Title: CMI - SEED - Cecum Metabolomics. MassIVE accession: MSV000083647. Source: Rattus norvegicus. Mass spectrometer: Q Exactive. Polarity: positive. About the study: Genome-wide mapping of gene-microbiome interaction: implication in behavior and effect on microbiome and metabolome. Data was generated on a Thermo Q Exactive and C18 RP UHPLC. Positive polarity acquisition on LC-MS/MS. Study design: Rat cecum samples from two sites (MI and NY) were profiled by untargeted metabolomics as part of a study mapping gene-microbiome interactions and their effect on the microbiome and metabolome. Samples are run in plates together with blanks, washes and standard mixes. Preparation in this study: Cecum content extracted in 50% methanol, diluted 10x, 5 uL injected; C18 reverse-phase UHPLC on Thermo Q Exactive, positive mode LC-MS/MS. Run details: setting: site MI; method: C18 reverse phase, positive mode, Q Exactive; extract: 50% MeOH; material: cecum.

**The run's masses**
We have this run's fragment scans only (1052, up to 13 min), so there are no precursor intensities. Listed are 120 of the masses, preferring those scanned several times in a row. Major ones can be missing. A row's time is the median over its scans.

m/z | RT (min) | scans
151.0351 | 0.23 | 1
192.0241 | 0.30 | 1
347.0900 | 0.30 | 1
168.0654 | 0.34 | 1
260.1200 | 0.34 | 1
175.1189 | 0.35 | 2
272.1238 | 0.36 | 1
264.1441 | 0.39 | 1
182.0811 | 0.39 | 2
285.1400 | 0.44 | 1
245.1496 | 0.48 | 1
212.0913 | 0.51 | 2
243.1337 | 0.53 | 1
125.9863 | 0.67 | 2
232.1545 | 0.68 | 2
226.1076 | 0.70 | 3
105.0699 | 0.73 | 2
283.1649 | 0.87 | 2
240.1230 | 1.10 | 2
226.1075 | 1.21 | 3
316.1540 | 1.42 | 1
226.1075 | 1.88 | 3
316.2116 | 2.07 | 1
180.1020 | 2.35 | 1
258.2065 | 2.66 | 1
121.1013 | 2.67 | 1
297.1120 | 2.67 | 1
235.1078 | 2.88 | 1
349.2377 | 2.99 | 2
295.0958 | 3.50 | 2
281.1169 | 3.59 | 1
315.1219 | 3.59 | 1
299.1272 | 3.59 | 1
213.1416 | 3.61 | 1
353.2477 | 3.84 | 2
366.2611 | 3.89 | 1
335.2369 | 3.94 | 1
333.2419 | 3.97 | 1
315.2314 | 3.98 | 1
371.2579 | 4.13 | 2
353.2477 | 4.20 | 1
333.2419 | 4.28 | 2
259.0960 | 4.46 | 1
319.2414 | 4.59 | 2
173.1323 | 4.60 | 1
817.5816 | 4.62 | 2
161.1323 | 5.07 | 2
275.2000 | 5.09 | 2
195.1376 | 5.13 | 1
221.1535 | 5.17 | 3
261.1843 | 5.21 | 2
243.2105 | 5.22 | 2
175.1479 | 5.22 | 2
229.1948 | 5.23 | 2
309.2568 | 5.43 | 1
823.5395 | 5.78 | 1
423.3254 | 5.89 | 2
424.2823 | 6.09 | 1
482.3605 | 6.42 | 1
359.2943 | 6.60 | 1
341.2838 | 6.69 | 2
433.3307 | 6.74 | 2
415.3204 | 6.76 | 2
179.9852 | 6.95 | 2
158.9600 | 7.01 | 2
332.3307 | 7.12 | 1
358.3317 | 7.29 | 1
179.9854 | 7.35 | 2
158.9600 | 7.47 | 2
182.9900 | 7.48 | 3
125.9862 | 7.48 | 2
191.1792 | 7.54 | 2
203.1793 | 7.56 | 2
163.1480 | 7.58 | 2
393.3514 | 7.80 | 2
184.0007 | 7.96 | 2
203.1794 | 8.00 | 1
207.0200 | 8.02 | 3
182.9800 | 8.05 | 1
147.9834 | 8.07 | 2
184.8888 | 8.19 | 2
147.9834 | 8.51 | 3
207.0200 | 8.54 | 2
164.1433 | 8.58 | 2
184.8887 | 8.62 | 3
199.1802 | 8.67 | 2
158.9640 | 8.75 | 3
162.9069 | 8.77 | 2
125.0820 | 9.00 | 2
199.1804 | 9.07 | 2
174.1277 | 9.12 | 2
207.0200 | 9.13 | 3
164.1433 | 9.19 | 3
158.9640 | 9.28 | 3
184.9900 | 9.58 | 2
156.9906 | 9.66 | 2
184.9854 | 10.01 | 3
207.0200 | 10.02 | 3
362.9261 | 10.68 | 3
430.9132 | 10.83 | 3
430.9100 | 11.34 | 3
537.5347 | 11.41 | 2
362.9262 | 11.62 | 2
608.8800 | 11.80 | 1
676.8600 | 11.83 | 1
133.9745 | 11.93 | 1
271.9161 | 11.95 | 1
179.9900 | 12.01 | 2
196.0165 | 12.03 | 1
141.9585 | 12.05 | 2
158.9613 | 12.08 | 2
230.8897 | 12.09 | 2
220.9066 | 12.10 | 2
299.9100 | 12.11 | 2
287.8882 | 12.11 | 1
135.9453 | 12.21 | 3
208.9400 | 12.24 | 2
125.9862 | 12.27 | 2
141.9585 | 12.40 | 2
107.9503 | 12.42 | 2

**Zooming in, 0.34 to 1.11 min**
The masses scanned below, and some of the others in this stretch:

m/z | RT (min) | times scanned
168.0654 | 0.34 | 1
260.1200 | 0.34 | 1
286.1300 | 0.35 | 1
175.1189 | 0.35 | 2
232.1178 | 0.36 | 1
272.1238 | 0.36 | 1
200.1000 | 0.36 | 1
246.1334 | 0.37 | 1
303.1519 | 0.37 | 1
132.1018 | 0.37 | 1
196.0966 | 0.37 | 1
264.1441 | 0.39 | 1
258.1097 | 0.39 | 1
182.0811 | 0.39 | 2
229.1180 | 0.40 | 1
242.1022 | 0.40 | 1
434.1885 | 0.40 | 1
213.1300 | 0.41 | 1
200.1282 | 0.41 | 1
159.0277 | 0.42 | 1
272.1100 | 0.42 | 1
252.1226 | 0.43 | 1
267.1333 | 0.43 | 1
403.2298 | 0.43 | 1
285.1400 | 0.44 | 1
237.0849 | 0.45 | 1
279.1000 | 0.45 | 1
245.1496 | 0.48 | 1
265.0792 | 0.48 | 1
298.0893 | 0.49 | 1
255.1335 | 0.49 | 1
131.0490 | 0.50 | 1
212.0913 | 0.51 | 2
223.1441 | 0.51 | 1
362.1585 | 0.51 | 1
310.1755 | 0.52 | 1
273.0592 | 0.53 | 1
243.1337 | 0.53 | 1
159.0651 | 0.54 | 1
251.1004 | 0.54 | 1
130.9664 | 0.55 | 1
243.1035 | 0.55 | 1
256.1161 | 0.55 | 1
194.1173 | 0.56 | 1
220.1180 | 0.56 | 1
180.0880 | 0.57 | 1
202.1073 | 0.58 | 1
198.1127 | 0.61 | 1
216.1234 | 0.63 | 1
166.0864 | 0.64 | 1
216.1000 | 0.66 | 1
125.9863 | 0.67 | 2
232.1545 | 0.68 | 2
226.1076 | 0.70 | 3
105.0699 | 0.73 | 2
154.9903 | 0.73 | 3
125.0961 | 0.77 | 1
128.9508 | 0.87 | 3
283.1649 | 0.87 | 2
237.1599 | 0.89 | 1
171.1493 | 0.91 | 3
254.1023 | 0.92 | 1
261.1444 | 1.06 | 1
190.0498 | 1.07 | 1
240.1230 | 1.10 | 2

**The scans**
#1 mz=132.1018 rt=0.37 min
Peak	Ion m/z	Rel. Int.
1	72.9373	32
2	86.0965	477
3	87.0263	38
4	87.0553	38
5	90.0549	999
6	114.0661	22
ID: Likely formula C6H13NO2 ([M+H]+, ion C6H14NO2+). Estimated probability 0.98. Likely class: Carboxylic acids and derivatives.
Peaks: m/z 90.0549 C3H8NO2+ loss of C3H6 | m/z 86.0965 C5H12N+ loss of CH2O2
Structure candidates for C6H13NO2 [M+H]+, most likely first: 2-(propan-2-ylamino)propanoic acid, CC(C)NC(C)C(=O)O 0.05 | Leucine, CC(C)CC(N)C(=O)O 0.05 | not listed 0.90

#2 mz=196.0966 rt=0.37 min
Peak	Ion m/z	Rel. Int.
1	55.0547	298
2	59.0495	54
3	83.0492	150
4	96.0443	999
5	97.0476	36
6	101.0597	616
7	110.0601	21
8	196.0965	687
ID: Composition C10H14NO3+; not identified further. Estimated probability 0.99.
Peaks: m/z 196.0965 C10H14NO3+ precursor | m/z 101.0597 C5H9O2+ loss of C5H5NO | m/z 96.0443 C5H6NO+ loss of C5H8O2 | m/z 83.0492 C5H7O+ loss of C5H7NO2 | m/z 59.0495 C3H7O+ loss of C7H7NO2 | m/z 55.0547 C4H7+ loss of C6H7NO3

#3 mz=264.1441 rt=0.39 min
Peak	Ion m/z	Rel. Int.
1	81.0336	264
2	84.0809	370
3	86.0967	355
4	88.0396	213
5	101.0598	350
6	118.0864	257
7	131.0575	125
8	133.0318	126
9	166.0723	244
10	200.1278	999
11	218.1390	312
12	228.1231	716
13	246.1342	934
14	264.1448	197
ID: Likely formula C11H21NO6 ([M+H]+, ion C11H22NO6+). Estimated probability 0.94. Likely class: Carboxylic acids and derivatives.
Peaks: m/z 264.1448 C11H22NO6+ precursor | m/z 246.1342 C11H20NO5+ loss of H2O | m/z 228.1231 C11H18NO4+ loss of 2 H2O | m/z 218.1390 C10H20NO4+ loss of CH2O2 | m/z 200.1278 C10H18NO3+ loss of CH2O2 + H2O | m/z 118.0864 C5H12NO2+ loss of C6H10O4 | m/z 101.0598 C5H9O2+ loss of C6H13NO4 | m/z 88.0396 C3H6NO2+ loss of C8H16O4 | m/z 86.0967 C5H12N+ loss of C6H10O6 | m/z 84.0809 C5H10N+ loss of C6H12O6 | m/z 81.0336 C5H5O+
Structure candidates for C11H21NO6 [M+H]+, most likely first: CC(C)C(NCC(=O)C(O)C(O)C(C)O)C(=O)O (in silico) 0.12 | CC(C)C(NCC1(O)OC(C)C(O)C1O)C(=O)O (in silico) 0.03 | not listed 0.85

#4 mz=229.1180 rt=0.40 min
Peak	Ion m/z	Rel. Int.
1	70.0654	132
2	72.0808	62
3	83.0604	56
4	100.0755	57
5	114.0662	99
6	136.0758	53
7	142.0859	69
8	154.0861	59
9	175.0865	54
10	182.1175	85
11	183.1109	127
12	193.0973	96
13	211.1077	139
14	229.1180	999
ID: Composition C10H17N2O4+; not identified further. Estimated probability 0.99.
Peaks: m/z 229.1180 C10H17N2O4+ precursor | m/z 211.1077 C10H15N2O3+ loss of H2O | m/z 193.0973 C10H13N2O2+ loss of 2 H2O | m/z 175.0865 C10H11N2O+ loss of 3 H2O | m/z 154.0861 C8H12NO2+ loss of C2H5NO2 | m/z 142.0859 C7H12NO2+ loss of C3H5NO2 | m/z 136.0758 C8H10NO+ loss of C2H7NO3 | m/z 100.0755 C5H10NO+ loss of C5H7NO3 | m/z 83.0604 C4H7N2+ loss of C6H10O4 | m/z 72.0808 C4H10N+ loss of C6H7NO4 | m/z 70.0654 C4H8N+ loss of C6H9NO4

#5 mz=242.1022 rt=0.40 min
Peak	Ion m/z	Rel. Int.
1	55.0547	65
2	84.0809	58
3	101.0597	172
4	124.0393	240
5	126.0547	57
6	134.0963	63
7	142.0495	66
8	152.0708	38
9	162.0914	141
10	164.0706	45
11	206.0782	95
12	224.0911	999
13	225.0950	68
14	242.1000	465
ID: Likely formula C11H15NO5 ([M+H]+, ion C11H16NO5+). Estimated probability 0.95.
Peaks: m/z 242.1000 C11H16NO5+ precursor | m/z 224.0911 C11H14NO4+ loss of H2O | m/z 164.0706 C9H10NO2+ loss of C2H6O3 | m/z 162.0914 C10H12NO+ loss of CH4O4 | m/z 142.0495 C6H8NO3+ loss of C5H8O2 | m/z 134.0963 C9H12N+ loss of C2H4O5 | m/z 126.0547 C6H8NO2+ loss of C5H8O3 | m/z 124.0393 C6H6NO2+ loss of C5H10O3 | m/z 101.0597 C5H9O2+ loss of C6H7NO3 | m/z 84.0809 C5H10N+ loss of C6H6O5 | m/z 55.0547 C4H7+ loss of C7H9NO5

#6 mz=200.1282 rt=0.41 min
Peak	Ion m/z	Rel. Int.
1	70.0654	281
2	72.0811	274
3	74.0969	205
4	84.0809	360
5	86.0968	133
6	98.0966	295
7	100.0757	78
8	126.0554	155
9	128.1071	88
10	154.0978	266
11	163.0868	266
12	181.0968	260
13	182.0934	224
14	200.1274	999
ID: Composition C10H18NO3+; not identified further. Estimated probability 0.99.
Peaks: m/z 200.1274 C10H18NO3+ precursor | m/z 182.0934 C10H14O3+• | m/z 128.1071 C7H14NO+ loss of C3H4O2 | m/z 126.0554 C6H8NO2+ loss of C4H10O | m/z 100.0757 C5H10NO+ loss of C5H8O2 | m/z 98.0966 C6H12N+ loss of C4H6O3 | m/z 86.0968 C5H12N+ loss of C5H6O3 | m/z 84.0809 C5H10N+ loss of C5H8O3 | m/z 74.0969 C4H12N+ loss of C6H6O3 | m/z 72.0811 C4H10N+ loss of C6H8O3 | m/z 70.0654 C4H8N+ loss of C6H10O3

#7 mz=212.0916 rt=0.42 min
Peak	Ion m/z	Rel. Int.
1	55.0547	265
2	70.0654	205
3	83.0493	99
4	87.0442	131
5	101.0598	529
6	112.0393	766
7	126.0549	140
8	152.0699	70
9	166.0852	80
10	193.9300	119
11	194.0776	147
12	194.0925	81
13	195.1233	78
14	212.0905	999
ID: Likely formula C10H13NO4 ([M+H]+, ion C10H14NO4+). Estimated probability 0.87.
Peaks: m/z 212.0905 C10H14NO4+ precursor | m/z 152.0699 C8H10NO2+ loss of C2H4O2 | m/z 126.0549 C6H8NO2+ loss of C4H6O2 | m/z 112.0393 C5H6NO2+ loss of C5H8O2 | m/z 101.0598 C5H9O2+ loss of C5H5NO2 | m/z 87.0442 C4H7O2+ loss of C6H7NO2 | m/z 83.0493 C5H7O+ loss of C5H7NO3 | m/z 70.0654 C4H8N+ loss of C6H6O4 | m/z 55.0547 C4H7+ loss of C6H7NO4

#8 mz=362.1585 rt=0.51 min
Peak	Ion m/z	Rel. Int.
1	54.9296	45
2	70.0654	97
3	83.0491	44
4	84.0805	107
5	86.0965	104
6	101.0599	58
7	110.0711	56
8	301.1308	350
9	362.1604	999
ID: Small ions: 110.0711 C5H8N3+, 101.0599 C5H9O2+, 86.0965 C5H12N+, 84.0805 C5H10N+, 83.0491 C5H7O+, 70.0654 C4H8N+. Possible markers: 110.0711 (histidine immonium), 86.0965 (leucine or isoleucine immonium), 84.0805 (lysine or pipecolate immonium). Candidate ion formulas, none certain: C19H24NO6+ 0.23.

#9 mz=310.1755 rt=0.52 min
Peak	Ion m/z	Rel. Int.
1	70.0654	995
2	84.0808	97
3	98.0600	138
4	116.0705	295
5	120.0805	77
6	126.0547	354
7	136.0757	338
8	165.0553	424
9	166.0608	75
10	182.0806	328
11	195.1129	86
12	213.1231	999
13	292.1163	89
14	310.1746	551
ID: [M+H]+ of C15H23N3O4; probably Pro-Pro-Pro, O=C(O)C1CCCN1C(=O)C1CCCN1C(=O)C1CCCN1 or a near isomer. Estimated probability 0.74. Likely class: Polypeptides.
Peaks: m/z 310.1746 C15H24N3O4+ precursor | m/z 213.1231 C10H17N2O3+ loss of C5H7NO | m/z 195.1129 C10H15N2O2+ loss of C5H9NO2 | m/z 182.0806 C9H12NO3+ loss of C6H12N2O | m/z 165.0553 C9H9O3+ loss of C6H15N3O | m/z 136.0757 C8H10NO+ loss of C7H14N2O3 | m/z 126.0547 C6H8NO2+ loss of C9H16N2O2 | m/z 120.0805 C8H10N+ loss of C7H14N2O4 | m/z 116.0705 C5H10NO2+ loss of C10H14N2O2 | m/z 98.0600 C5H8NO+ | m/z 84.0808 C5H10N+ | m/z 70.0654 C4H8N+

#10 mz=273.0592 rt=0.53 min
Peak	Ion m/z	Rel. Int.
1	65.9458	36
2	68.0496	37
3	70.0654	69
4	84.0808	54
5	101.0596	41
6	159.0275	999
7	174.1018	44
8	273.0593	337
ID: Likely formula C10H10N4O4 ([M+Na]+, ion C10H10N4NaO4+). Estimated probability 0.80.
Peaks: m/z 273.0593 C10H10N4NaO4+ precursor | m/z 159.0275 C5H4N4NaO+ loss of C5H6O3 | m/z 70.0654 C4H8N+
Structure candidates for C10H10N4O4 [M+Na]+, most likely first: O=c1[nH]cnc2c1ncn2C1OC(CO)C2OC21 0.09 | O=c1[nH]cnc2c1ncn2C1OC(CO)=CC1O 0.03 | not listed 0.88

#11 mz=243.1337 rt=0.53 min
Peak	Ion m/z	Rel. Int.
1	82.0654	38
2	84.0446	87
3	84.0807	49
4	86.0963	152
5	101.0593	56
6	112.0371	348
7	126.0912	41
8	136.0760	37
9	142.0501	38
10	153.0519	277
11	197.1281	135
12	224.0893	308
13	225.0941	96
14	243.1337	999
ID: Composition C11H19N2O4+; not identified further.

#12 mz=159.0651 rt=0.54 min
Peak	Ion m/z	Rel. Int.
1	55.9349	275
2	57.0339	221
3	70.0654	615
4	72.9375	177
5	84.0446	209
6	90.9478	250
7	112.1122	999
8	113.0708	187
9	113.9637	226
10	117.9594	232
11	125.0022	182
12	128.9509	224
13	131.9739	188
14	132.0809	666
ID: Small ions: 113.0708 C5H9N2O+, 84.0446 C4H6NO+, 57.0339 C3H5O+. Possible markers: 84.0446 (glutamate or glutamine fragment).

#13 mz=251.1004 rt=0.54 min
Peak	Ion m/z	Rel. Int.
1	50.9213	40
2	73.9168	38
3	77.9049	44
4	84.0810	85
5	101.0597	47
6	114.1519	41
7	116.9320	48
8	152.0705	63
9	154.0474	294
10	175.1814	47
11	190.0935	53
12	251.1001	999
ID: Ion formula probably C10H16N2NaO4+. Another ion of the same compound would help confirm this. Estimated probability 0.87.
Peaks: m/z 251.1001 C10H16N2NaO4+ precursor | m/z 154.0474 C5H9NNaO3+ loss of C5H7NO | m/z 152.0705 C8H10NO2+ loss of C2H6NNaO2 | m/z 101.0597 C5H9O2+ loss of C5H7N2NaO2 | m/z 84.0810 C5H10N+ loss of C5H6NNaO4

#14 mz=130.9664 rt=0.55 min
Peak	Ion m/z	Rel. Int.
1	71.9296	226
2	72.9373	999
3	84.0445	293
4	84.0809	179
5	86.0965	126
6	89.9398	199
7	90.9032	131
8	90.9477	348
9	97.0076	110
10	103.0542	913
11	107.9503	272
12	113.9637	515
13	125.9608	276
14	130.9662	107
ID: Reads as iron adduct ion (FeC2H5NO2+). Estimated probability 0.97.

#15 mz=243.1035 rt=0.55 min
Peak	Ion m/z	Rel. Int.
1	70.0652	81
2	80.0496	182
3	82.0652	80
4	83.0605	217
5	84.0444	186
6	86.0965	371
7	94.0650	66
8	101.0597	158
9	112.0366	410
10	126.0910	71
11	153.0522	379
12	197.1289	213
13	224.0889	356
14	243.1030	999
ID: Small ions: 101.0597 C5H9O2+.

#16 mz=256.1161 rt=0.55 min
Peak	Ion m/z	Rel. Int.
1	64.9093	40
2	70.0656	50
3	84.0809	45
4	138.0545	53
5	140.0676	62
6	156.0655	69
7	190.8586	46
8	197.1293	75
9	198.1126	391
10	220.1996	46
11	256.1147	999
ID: Ion formula probably C10H19NNaO5+. Another ion of the same compound would help confirm this. Estimated probability 0.57.
Peaks: m/z 256.1147 C10H19NNaO5+ precursor | m/z 198.1126 C10H16NO3+ | m/z 156.0655 C7H10NO3+ | m/z 140.0676 C5H11NNaO2+ loss of C5H8O3 | m/z 138.0545 C7H8NO2+ | m/z 84.0809 C5H10N+ loss of C5H9NaO5 | m/z 70.0656 C4H8N+ loss of C6H11NaO5

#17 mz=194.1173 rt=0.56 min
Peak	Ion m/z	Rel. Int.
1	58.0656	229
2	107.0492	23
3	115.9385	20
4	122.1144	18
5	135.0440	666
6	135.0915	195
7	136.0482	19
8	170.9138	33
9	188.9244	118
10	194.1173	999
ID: [M]+ of C11H16NO2; best candidate, uncertain: (4-carboxyphenyl)methyl-trimethylazanium, C[N+](C)(C)Cc1ccc(C(=O)O)cc1. Estimated probability 0.55.
Peaks: m/z 194.1173 C11H16NO2+ precursor | m/z 135.0440 C8H7O2+ loss of C3H9N | m/z 58.0656 C3H8N+ loss of C8H8O2
Structure candidates for C11H16NO2 [M]+, most likely first: (4-carboxyphenyl)methyl-trimethylazanium, C[N+](C)(C)Cc1ccc(C(=O)O)cc1 0.55 | (3-carboxyphenyl)methyl-trimethylazanium, C[N+](C)(C)Cc1cccc(C(=O)O)c1 0.06 | not listed 0.39

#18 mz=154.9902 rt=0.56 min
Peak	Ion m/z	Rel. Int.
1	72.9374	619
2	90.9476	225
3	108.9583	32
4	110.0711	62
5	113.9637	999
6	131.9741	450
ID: Reads as inorganic or metal-containing ion. Estimated probability 0.80.

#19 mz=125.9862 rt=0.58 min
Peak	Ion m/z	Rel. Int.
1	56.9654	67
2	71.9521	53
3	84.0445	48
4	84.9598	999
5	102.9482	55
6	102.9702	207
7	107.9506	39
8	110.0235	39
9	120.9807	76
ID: Reads as calcium adduct ion (CaC3H4NO2+). Estimated probability 0.65.

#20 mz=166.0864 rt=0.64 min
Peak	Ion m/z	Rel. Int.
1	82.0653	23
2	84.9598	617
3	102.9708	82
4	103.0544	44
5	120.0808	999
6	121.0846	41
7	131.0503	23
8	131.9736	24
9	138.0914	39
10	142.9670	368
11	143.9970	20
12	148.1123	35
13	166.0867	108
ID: [M+H]+ of C9H11NO2, probably Phenylalanine, NC(Cc1ccccc1)C(=O)O. Estimated probability 0.85. Likely class: Carboxylic acids and derivatives.
Peaks: m/z 166.0867 C9H12NO2+ precursor | m/z 120.0808 C8H10N+ phenylalanine immonium | m/z 103.0544 C8H7+ loss of CH5NO2
Structure candidates for C9H11NO2 [M+H]+, most likely first: Phenylalanine, NC(Cc1ccccc1)C(=O)O 0.85 | not listed 0.15

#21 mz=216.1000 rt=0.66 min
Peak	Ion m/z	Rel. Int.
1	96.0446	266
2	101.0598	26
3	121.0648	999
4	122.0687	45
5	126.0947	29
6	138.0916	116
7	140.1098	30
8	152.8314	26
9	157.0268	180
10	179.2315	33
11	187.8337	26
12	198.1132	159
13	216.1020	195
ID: Likely formula C13H13NO2 ([M+H]+, ion C13H14NO2+). Estimated probability 0.86.
Peaks: m/z 216.1020 C13H14NO2+ precursor | m/z 121.0648 C8H9O+ loss of C5H5NO | m/z 96.0446 C5H6NO+ loss of C8H8O

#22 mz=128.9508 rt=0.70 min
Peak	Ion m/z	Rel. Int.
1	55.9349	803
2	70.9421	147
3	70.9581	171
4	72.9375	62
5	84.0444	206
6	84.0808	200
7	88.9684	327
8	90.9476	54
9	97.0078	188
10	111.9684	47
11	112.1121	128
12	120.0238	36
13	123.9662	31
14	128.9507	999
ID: Reads as inorganic or metal-containing ion. Estimated probability 0.80.

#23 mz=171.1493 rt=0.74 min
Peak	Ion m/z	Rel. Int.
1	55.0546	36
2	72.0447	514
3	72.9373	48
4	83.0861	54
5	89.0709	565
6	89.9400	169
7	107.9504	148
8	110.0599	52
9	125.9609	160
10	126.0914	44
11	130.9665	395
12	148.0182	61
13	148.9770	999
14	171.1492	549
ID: Ion formula probably C9H19N2O+. Some main peaks are unassigned, so the spectrum may be mixed.

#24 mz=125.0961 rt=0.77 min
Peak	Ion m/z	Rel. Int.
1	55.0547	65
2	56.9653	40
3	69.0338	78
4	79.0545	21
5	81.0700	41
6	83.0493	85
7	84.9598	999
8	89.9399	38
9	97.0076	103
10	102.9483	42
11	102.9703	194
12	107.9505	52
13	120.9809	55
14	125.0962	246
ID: Ion formula probably C8H13O+. Some main peaks are unassigned, so the spectrum may be mixed.

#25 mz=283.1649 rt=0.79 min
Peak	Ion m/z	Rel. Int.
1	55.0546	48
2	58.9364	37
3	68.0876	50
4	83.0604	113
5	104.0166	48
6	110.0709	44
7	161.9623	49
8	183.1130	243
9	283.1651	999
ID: Ion formula probably C14H23N2O4+. Another ion of the same compound would help confirm this. Estimated probability 0.73.
Peaks: m/z 283.1651 C14H23N2O4+ precursor | m/z 183.1130 C9H15N2O2+ loss of C5H8O2 | m/z 83.0604 C4H7N2+ | m/z 55.0546 C4H7+

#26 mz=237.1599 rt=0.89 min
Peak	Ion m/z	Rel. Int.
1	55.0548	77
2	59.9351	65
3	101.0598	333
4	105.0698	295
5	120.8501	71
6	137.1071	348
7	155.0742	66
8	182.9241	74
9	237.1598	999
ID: Ion formula probably C13H21N2O2+. Estimated probability 0.63.
Peaks: m/z 237.1598 C13H21N2O2+ precursor | m/z 137.1071 C8H13N2+ loss of C5H8O2 | m/z 105.0698 C8H9+ loss of C5H12N2O2 | m/z 101.0598 C5H9O2+ loss of C8H12N2 | m/z 55.0548 C4H7+ loss of C9H14N2O2

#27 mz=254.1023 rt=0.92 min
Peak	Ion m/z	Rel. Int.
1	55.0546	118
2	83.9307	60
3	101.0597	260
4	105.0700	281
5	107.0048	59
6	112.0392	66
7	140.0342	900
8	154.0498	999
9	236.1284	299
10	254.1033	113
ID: Likely formula C12H15NO5 ([M+H]+, ion C12H16NO5+). Estimated probability 0.81.
Peaks: m/z 254.1033 C12H16NO5+ precursor | m/z 154.0498 C7H8NO3+ loss of C5H8O2 | m/z 140.0342 C6H6NO3+ loss of C6H10O2 | m/z 112.0392 C5H6NO2+ loss of C7H10O3 | m/z 105.0700 C8H9+ loss of C4H7NO5 | m/z 101.0597 C5H9O2+ loss of C7H7NO3 | m/z 55.0546 C4H7+ loss of C8H9NO5

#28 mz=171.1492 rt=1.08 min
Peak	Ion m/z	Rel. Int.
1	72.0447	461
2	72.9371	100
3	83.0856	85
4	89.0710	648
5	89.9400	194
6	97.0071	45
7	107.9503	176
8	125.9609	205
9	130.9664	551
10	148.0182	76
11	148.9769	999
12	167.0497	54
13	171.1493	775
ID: Ion formula probably C9H19N2O+.

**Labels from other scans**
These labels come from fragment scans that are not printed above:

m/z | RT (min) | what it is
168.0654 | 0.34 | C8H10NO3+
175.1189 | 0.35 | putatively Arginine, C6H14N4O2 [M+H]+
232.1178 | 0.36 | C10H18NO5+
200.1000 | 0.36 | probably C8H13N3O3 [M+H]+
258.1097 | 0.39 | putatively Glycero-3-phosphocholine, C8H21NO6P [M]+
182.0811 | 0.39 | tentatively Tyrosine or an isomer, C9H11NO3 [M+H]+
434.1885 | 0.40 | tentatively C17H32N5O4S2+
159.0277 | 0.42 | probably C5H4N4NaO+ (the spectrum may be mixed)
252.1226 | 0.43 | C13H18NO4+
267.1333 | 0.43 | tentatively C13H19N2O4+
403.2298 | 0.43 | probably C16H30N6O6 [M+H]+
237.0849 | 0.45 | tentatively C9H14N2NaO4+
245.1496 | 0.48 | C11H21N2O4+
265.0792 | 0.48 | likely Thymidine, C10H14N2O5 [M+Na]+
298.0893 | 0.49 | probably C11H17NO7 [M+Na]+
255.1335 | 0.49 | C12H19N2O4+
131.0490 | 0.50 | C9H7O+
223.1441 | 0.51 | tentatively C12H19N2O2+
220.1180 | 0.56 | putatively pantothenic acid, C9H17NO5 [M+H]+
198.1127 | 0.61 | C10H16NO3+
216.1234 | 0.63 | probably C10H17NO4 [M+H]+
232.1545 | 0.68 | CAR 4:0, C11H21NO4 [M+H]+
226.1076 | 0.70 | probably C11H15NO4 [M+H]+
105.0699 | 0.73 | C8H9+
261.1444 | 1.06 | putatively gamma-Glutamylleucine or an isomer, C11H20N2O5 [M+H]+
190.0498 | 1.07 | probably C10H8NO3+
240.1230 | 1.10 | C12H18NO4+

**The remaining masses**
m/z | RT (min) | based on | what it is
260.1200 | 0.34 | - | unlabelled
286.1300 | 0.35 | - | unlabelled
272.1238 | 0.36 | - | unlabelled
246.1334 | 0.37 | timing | probably [M+H-H2O]+ of the molecule that gives 264.1441 (C11H21NO6)
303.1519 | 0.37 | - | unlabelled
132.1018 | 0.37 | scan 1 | probably C6H13NO2 [M+H]+
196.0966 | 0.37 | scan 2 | C10H14NO3+
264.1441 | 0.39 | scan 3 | probably C11H21NO6 [M+H]+
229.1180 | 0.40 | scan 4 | C10H17N2O4+
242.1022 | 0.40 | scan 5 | probably C11H15NO5 [M+H]+
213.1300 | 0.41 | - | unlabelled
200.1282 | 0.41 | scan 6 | C10H18NO3+
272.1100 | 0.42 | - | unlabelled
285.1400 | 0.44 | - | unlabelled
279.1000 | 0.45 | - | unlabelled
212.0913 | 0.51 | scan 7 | probably C10H13NO4 [M+H]+
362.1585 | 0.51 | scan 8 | unlabelled
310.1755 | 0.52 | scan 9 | likely Pro-Pro-Pro or an isomer, C15H23N3O4 [M+H]+
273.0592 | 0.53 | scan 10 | probably C10H10N4O4 [M+Na]+
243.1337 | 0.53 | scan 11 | probably C11H19N2O4+
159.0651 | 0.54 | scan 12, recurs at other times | unlabelled (perhaps background, or a peak's tail)
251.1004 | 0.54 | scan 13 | tentatively C10H16N2NaO4+
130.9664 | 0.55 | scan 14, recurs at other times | probably an iron adduct ion (perhaps background, or a peak's tail)
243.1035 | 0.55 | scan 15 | unlabelled
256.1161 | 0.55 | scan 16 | tentatively C10H19NNaO5+
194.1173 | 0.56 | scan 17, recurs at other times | tentatively (4-carboxyphenyl)methyl-trimethylazanium, C11H16NO2 [M]+, usually a lab contaminant (perhaps background, or a peak's tail)
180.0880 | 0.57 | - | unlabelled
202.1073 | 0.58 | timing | probably [M+H-H2O]+ of the molecule that gives 220.1180 (putatively pantothenic acid)
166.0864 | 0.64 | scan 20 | likely Phenylalanine, C9H11NO2 [M+H]+
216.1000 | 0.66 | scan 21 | probably C13H13NO2 [M+H]+
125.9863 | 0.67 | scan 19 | probably a calcium adduct ion
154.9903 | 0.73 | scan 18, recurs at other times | probably an inorganic or metal-containing ion (perhaps background, or a peak's tail)
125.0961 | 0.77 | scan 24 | tentatively C8H13O+ (the spectrum may be mixed)
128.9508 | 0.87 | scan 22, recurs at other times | probably an inorganic or metal-containing ion (perhaps background, or a peak's tail)
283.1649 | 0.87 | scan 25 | tentatively C14H23N2O4+
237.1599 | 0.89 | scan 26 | tentatively C13H21N2O2+
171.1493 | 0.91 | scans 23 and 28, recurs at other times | tentatively C9H19N2O+ (the spectrum may be mixed) (perhaps background, or a peak's tail)
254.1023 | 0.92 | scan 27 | probably C12H15NO5 [M+H]+

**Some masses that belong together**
- At 0.39 min, 2 masses probably come from one molecule, C11H21NO6: 264.1441 [M+H]+ and 246.1334 [M+H-H2O]+.
- At 0.56 min, 2 masses probably come from one molecule, putatively pantothenic acid (C9H17NO5): 220.1180 [M+H]+ and 202.1073 [M+H-H2O]+.